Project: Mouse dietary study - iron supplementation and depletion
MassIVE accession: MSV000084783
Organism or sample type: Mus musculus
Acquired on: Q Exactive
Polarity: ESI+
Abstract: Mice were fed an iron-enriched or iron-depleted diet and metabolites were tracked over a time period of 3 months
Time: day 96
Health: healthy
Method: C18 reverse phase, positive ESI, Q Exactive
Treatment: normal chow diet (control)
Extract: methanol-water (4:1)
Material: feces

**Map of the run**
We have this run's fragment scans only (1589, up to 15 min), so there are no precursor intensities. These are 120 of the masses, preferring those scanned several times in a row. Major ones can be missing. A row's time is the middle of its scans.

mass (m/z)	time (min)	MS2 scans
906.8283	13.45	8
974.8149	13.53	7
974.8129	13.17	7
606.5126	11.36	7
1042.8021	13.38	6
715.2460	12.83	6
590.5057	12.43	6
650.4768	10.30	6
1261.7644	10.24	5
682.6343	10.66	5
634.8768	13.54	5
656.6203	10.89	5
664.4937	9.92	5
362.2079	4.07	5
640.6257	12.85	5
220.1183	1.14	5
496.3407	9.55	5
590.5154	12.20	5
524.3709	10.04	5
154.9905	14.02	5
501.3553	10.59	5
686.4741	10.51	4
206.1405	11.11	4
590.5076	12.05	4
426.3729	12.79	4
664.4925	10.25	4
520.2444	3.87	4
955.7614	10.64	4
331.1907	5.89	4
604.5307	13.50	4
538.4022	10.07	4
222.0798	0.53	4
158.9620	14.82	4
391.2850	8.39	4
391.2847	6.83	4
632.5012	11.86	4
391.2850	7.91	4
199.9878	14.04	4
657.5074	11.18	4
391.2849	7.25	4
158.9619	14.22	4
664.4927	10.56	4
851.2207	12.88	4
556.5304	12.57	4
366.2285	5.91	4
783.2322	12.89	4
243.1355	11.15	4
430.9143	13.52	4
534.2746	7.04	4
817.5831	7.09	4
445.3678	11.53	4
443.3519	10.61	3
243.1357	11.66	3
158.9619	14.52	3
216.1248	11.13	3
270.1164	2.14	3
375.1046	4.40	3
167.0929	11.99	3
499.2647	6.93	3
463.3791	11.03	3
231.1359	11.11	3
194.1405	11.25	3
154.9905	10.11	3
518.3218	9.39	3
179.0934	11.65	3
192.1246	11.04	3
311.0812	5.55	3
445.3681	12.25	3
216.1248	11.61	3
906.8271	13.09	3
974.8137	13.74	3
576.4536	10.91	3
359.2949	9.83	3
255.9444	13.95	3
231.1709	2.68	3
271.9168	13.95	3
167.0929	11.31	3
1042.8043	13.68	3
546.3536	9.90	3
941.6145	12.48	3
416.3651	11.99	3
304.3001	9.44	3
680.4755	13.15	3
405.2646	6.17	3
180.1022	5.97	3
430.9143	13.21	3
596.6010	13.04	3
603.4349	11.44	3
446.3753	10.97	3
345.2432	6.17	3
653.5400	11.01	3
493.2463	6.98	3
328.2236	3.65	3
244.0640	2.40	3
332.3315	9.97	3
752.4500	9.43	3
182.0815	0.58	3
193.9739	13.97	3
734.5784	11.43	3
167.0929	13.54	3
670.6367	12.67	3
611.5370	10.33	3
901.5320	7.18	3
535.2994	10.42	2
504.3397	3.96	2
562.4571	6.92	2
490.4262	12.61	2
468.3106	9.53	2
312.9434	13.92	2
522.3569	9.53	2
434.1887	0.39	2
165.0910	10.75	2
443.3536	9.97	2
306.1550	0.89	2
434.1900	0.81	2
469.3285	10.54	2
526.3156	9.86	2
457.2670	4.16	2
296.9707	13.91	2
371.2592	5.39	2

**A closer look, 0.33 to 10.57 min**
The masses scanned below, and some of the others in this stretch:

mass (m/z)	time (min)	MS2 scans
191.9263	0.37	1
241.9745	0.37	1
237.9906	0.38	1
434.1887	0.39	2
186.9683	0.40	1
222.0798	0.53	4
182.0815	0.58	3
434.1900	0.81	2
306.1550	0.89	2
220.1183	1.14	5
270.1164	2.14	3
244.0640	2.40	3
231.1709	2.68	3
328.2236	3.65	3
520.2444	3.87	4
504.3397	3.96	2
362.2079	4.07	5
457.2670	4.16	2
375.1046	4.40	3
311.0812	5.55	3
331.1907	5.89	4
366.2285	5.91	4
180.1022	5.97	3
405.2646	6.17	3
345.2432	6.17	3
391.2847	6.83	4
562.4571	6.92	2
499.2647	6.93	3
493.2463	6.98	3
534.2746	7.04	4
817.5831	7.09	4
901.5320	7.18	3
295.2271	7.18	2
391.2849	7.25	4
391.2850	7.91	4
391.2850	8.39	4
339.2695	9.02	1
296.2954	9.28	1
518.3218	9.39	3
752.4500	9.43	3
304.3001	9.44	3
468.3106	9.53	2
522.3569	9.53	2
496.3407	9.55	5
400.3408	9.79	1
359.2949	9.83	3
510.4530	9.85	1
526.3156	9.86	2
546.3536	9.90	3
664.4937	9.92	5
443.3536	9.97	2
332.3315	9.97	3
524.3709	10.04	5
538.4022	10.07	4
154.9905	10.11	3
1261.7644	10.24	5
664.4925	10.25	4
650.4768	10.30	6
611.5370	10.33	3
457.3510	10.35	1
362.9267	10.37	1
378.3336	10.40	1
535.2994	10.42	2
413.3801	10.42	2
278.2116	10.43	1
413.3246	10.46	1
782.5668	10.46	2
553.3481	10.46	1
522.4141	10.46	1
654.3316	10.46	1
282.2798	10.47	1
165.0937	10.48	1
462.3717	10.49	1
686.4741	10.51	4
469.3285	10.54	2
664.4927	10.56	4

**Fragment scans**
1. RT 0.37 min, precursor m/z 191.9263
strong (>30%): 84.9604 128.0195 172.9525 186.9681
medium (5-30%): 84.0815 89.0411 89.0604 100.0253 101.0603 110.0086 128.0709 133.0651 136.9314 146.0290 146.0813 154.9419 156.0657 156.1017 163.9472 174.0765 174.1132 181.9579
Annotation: Formula: undetermined. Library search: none.

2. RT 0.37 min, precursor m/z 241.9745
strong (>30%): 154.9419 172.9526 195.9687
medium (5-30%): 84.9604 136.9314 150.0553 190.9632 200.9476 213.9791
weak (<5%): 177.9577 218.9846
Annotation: Likely inorganic or metal-containing ion. (p = 0.80)

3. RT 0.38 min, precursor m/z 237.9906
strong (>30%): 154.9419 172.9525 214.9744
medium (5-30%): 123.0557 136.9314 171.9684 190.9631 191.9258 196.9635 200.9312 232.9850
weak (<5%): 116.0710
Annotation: Likely inorganic or metal-containing ion. (p = 0.65)

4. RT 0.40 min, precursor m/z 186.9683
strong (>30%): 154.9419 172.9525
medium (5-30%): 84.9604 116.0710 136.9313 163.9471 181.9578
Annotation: Likely inorganic or metal-containing ion. (p = 0.80)

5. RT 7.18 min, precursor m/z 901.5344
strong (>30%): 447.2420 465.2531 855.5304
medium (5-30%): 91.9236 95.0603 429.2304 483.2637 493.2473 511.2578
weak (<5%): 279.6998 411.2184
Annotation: Losses from the precursor: CH2O2 to 855.5304. By mass alone: 95.0603 C5H7N2+. Formula: undetermined. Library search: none.

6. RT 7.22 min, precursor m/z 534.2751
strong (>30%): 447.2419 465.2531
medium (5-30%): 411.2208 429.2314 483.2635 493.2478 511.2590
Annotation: Tentative formulas, best first: C25H44NO9S+, score 0.13. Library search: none.

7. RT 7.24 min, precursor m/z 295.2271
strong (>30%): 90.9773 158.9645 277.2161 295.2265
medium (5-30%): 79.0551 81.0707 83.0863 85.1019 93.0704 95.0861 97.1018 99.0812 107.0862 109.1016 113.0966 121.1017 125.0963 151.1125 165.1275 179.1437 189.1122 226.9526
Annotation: Likely formula C18H30O3 ([M+H]+, ion C18H31O3+).

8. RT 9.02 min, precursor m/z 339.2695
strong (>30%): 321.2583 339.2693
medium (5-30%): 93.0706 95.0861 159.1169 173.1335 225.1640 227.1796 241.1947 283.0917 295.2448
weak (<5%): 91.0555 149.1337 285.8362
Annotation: Ion formula probably C24H35O+. (p = 0.59).
Assigned peaks:
- 91.0555 C7H7+
- 93.0706 C7H9+
- 95.0861 C7H11+
- 149.1337 C11H17+
- 159.1169 C12H15+
- 173.1335 C13H17+
- 225.1640 C17H21+
- 227.1796 C17H23+
- 321.2583 C24H33+
- 339.2693 precursor

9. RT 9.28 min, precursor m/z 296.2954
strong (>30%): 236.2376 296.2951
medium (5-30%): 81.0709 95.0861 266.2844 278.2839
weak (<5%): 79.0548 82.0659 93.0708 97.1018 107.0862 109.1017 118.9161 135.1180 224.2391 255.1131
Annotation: Ion formula C19H38NO+; adduct and structure open. (p = 1.00).
Assigned peaks:
- 79.0548 C6H7+
- 81.0709 C6H9+
- 82.0659 C5H8N+
- 93.0708 C7H9+
- 95.0861 C7H11+
- 97.1018 C7H13+
- 107.0862 C8H11+
- 109.1017 C8H13+
- 135.1180 C10H15+
- 224.2391 C15H30N+
- 236.2376 C16H30N+
- 266.2844 C18H36N+
- 296.2951 precursor

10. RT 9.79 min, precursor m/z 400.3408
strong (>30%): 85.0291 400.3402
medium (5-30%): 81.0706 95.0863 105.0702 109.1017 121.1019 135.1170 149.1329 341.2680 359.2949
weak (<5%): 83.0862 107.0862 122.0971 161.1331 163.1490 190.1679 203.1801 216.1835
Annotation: acylcarnitine; CAR 16:0; C23H45NO4; [M+H]+. Branching and the place of the chain on the backbone are not determined.
Assigned peaks:
- 81.0706 C6H9+
- 83.0862 C6H11+
- 85.0291 C4H5O2+
- 95.0863 C7H11+
- 105.0702 C8H9+
- 107.0862 C8H11+
- 109.1017 C8H13+
- 121.1019 C9H13+
- 122.0971 C8H12N+
- 135.1170 C10H15+
- 149.1329 C11H17+
- 161.1331 C12H17+
- 163.1490 C12H19+
- 203.1801 C15H23+
- 400.3402 precursor

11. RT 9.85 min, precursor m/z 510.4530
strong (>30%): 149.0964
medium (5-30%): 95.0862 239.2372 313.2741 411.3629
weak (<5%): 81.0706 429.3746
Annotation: Formula only (level 4): ion C31H60NO4+; adduct uncertain.
Assigned peaks:
- 81.0706 C6H9+
- 95.0862 C7H11+
- 149.0964 C10H13O+
- 239.2372 C16H31O+
- 313.2741 C19H37O3+
- 411.3629 C29H47O+
- 429.3746 C29H49O2+

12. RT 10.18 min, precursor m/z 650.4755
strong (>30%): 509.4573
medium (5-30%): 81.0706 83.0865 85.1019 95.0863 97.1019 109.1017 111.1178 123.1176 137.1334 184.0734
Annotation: Ion formula C34H69NO8P+; adduct and structure open. (p = 1.00). Class: Glycerophospholipids.
Assigned peaks:
- 81.0706 C6H9+
- 83.0865 C6H11+
- 85.1019 C6H13+
- 95.0863 C7H11+
- 97.1019 C7H13+
- 109.1017 C8H13+
- 111.1178 C8H15+
- 123.1176 C9H15+
- 137.1334 C10H17+
- 184.0734 C5H15NO4P+
- 509.4573 C32H61O4+

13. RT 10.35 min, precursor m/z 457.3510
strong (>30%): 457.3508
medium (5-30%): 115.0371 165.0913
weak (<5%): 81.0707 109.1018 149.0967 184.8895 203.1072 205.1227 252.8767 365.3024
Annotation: By mass alone: 81.0707 C6H9+. Tentative formulas, best first: C24H50NaO6+, score 0.15. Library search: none.

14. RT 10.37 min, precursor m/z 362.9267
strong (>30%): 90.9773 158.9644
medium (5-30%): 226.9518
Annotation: Likely salt cluster ion. (p = 0.94)

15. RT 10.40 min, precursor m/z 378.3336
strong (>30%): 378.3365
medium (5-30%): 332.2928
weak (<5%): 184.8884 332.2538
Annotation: Ion formula probably C22H45NNaO2+. Another ion of the same compound would help confirm this. (p = 0.65).
Assigned peaks:
- 332.2928 C20H39NNaO+
- 378.3365 precursor

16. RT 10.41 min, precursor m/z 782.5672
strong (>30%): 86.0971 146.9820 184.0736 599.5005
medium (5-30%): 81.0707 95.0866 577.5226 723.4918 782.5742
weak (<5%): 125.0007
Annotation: Ion formula probably C42H82NNaO8P+. (p = 0.64).
Assigned peaks:
- 81.0707 C6H9+
- 86.0971 C5H12N+
- 95.0866 C7H11+
- 146.9820 C2H5NaO4P+
- 577.5226 C37H69O4+
- 782.5742 precursor

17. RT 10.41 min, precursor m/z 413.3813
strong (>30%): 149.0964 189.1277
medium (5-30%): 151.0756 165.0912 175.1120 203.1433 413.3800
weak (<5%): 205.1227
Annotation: By mass alone: 149.0964 C10H13O+. Tentative formulas, best first: C26H53OS+, score 0.11. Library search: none.

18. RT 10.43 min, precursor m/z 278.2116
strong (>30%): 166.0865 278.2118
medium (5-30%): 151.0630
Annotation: [M+H]+, C17H27NO2, CCCCC(CC)COC(=O)c1ccc(N(C)C)cc1, 2-Ethylhexyl 4-(dimethylamino)benzoate [level 2] Ambiguous: Terbucarb (CNC(=O)Oc1c(C(C)(C)C)cc(C)cc1C(C)(C)C) fits too.
Assigned peaks:
- 151.0630 C8H9NO2+•
- 166.0865 C9H12NO2+
- 278.2118 precursor

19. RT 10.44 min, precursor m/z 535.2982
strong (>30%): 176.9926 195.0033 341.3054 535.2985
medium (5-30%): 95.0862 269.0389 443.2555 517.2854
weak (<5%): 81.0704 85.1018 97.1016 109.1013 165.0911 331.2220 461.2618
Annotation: By mass alone: 95.0862 C7H11+, 85.1018 C6H13+. Formula: undetermined. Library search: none.

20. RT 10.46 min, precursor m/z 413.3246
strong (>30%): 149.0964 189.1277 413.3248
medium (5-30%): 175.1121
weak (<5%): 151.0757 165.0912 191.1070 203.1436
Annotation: By mass alone: 149.0964 C10H13O+. Tentative formulas, best first: C22H46NaO5+, score 0.08. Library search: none.

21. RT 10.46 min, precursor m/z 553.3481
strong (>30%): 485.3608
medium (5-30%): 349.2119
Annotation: Tentative formulas, best first: C29H49N2O8+, score 0.19. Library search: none.

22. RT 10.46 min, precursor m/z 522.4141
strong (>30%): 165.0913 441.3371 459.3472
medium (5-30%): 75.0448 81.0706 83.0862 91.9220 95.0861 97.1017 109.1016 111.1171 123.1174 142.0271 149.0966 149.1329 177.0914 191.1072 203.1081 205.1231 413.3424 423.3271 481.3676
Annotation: Likely formula C31H52O5 ([M+NH4]+, ion C31H56NO5+). (p = 0.89). Class: Prenol lipids.
Assigned peaks:
- 75.0448 C3H7O2+
- 81.0706 C6H9+
- 83.0862 C6H11+
- 95.0861 C7H11+
- 97.1017 C7H13+
- 109.1016 C8H13+
- 111.1171 C8H15+
- 123.1174 C9H15+
- 149.0966 C10H13O+
- 149.1329 C11H17+
- 165.0913 C10H13O2+
- 177.0914 C11H13O2+
- 191.1072 C12H15O2+
- 203.1081 C13H15O2+
- 205.1231 C13H17O2+
- 413.3424 C28H45O2+
- 423.3271 C29H43O2+
- 441.3371 C29H45O3+
- 459.3472 C29H47O4+

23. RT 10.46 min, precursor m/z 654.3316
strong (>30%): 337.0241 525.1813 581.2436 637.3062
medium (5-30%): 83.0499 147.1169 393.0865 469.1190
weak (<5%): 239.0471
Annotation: Tentatively CC(C)(C)c1ccc(OP2(=O)OCC3(CO2)COP(=O)(Oc2ccc(C(C)(C)C)cc2C(C)(C)C)OC3)c(C(C)(C)C)c1 (C33H50O8P2, [M+NH4]+). (p = 0.66). Class: Organic phosphoric acids and derivatives.
Assigned peaks:
- 83.0499 C5H7O+
- 147.1169 C11H15+
- 239.0471 C11H12O4P+
- 337.0241 C11H15O8P2+
- 393.0865 C15H23O8P2+
- 469.1190 C21H27O8P2+
- 525.1813 C25H35O8P2+
- 581.2436 C29H43O8P2+
- 637.3062 C33H51O8P2+
Chance of each structure for C33H50O8P2 [M+NH4]+:
- CC(C)(C)c1ccc(OP2(=O)OCC3(CO2)COP(=O)(Oc2ccc(C(C)(C)C)cc2C(C)(C)C)OC3)c(C(C)(C)C)c1, p=0.66
- something else, p=0.34

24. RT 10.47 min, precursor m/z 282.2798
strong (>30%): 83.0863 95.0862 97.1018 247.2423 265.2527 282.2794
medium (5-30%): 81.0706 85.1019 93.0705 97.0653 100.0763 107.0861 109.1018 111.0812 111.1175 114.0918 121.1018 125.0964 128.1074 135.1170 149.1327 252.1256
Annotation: Ion formula C18H36NO+; adduct and structure open. (p = 1.00). Class: Fatty Acyls. Possibly formed in the source.
Assigned peaks:
- 81.0706 C6H9+
- 83.0863 C6H11+
- 85.1019 C6H13+
- 93.0705 C7H9+
- 95.0862 C7H11+
- 97.0653 C6H9O+
- 97.1018 C7H13+
- 100.0763 C5H10NO+
- 107.0861 C8H11+
- 109.1018 C8H13+
- 111.0812 C7H11O+
- 111.1175 C8H15+
- 114.0918 C6H12NO+
- 121.1018 C9H13+
- 125.0964 C8H13O+
- 128.1074 C7H14NO+
- 135.1170 C10H15+
- 149.1327 C11H17+
- 247.2423 C18H31+
- 265.2527 C18H33O+
- 282.2794 precursor

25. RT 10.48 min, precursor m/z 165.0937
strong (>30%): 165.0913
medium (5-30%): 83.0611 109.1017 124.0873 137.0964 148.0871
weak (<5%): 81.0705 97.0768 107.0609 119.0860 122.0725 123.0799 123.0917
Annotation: Formula: undetermined. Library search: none.

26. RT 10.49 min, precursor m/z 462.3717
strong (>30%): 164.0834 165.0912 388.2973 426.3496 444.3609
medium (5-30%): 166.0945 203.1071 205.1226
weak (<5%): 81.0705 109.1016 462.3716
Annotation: Level 4: C25H53NO4P+.
Assigned peaks:
- 81.0705 C6H9+
- 109.1016 C8H13+
- 444.3609 C25H51NO3P+
- 462.3716 precursor

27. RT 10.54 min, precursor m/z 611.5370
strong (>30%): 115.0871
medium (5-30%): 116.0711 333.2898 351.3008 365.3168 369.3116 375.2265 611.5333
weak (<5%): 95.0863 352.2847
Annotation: Likely formula C36H70N2O5 ([M+H]+, ion C36H71N2O5+). (p = 0.96).
Assigned peaks:
- 95.0863 C7H11+
- 115.0871 C5H11N2O+
- 116.0711 C5H10NO2+
- 351.3008 C21H39N2O2+
- 352.2847 C21H38NO3+
- 365.3168 C22H41N2O2+
- 369.3116 C21H41N2O3+
- 611.5333 precursor
Chance of each structure for C36H70N2O5 [M+H]+:
- CCCCCCCCCCCCCC(CC(=O)NC(CCCN)C(=O)O)OC(=O)CCCCCCCCCCCC(C)C (in silico), p=0.08
- CCCCCCCCCCCCCCC(=O)OC(CCCCCCCCCCCCC)CC(=O)NC(CCCN)C(=O)O (in silico), p=0.03
- CC(C)CCCCCCCCCCCC(=O)OC(CCCCCCCCCCC(C)C)CC(=O)NC(CCCN)C(=O)O (in silico), p=0.03
- something else, p=0.86

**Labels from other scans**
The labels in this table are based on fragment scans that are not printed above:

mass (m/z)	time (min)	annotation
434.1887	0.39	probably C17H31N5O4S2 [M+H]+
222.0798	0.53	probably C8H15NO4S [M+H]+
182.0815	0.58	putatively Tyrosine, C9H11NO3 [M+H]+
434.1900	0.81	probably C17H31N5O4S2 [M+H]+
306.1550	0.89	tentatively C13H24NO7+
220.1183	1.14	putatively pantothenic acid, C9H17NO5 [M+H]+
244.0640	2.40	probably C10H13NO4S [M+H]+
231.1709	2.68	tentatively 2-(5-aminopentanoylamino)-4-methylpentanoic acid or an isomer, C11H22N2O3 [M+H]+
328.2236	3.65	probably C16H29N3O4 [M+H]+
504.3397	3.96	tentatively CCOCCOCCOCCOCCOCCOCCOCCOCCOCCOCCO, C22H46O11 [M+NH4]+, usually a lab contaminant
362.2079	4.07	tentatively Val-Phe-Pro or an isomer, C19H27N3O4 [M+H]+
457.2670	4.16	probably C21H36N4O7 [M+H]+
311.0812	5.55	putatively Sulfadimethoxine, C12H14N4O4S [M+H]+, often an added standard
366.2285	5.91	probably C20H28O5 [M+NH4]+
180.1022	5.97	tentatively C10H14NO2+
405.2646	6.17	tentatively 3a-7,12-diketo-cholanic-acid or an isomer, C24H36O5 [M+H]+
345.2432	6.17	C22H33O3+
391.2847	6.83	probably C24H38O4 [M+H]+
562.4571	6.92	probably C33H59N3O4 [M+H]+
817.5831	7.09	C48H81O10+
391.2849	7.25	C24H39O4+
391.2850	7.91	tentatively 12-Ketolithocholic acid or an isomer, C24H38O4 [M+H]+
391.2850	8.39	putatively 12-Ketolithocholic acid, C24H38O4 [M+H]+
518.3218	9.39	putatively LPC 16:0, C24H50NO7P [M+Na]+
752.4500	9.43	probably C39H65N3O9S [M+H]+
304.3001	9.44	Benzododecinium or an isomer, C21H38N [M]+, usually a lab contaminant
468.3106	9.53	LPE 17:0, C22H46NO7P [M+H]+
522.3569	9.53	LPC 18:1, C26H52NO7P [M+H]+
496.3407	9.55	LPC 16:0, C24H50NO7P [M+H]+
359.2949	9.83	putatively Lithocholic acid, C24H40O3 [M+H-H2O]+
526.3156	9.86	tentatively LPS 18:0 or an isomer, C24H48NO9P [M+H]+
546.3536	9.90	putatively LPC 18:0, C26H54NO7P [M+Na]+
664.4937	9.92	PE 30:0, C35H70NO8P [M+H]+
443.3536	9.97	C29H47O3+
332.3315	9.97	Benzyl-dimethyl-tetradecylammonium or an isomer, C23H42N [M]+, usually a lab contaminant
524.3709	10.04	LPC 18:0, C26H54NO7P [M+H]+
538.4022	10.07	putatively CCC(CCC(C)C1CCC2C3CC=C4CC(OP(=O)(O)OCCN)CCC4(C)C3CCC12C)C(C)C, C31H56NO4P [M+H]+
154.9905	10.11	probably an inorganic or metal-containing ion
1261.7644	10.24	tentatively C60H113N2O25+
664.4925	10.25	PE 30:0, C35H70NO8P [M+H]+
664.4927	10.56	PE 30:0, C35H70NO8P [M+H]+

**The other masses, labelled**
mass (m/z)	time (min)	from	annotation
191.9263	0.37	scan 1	unknown
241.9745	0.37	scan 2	probably an inorganic or metal-containing ion
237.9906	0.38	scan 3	probably an inorganic or metal-containing ion
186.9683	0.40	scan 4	probably an inorganic or metal-containing ion
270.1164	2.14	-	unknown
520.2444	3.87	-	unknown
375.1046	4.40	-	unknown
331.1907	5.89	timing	probably [M+H-H2O]+ of the molecule that gives 366.2285 (C20H28O5)
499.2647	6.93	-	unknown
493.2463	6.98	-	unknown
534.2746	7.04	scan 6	unknown
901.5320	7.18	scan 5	unknown
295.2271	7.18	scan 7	probably C18H30O3 [M+H]+
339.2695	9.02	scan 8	tentatively C24H35O+
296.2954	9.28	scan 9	C19H38NO+
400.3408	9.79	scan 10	CAR 16:0, C23H45NO4 [M+H]+
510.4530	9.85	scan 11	C31H60NO4+
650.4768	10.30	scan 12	C34H69NO8P+
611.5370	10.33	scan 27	probably C36H70N2O5 [M+H]+
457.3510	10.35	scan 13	unknown
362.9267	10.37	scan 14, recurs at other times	probably a salt cluster ion (perhaps background, or a peak's tail)
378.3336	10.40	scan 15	tentatively C22H45NNaO2+
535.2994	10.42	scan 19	unknown
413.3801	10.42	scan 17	unknown
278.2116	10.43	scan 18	putatively 2-Ethylhexyl 4-(dimethylamino)benzoate or an isomer, C17H27NO2 [M+H]+
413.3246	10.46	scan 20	unknown
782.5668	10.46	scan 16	tentatively C42H82NNaO8P+
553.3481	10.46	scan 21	unknown
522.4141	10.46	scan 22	probably C31H52O5 [M+NH4]+
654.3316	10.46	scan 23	tentatively CC(C)(C)c1ccc(OP2(=O)OCC3(CO2)COP(=O)(Oc2ccc(C(C)(C)C)cc2C(C)(C)C)OC3)c(C(C)(C)C)c1, C33H50O8P2 [M+NH4]+, usually a lab contaminant
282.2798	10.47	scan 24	C18H36NO+
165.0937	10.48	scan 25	unknown
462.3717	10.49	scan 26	C25H53NO4P+
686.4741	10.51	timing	probably [M+Na]+ of the molecule that gives 664.4927 (PE 30:0)
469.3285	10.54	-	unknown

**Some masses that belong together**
- At 5.91 min, 2 masses probably come from one molecule, C20H28O5: 366.2285 [M+NH4]+ and 331.1907 [M+H-H2O]+.
- At 10.56 min, 2 masses probably come from one molecule, PE 30:0 (C35H70NO8P): 664.4927 [M+H]+ and 686.4741 [M+Na]+.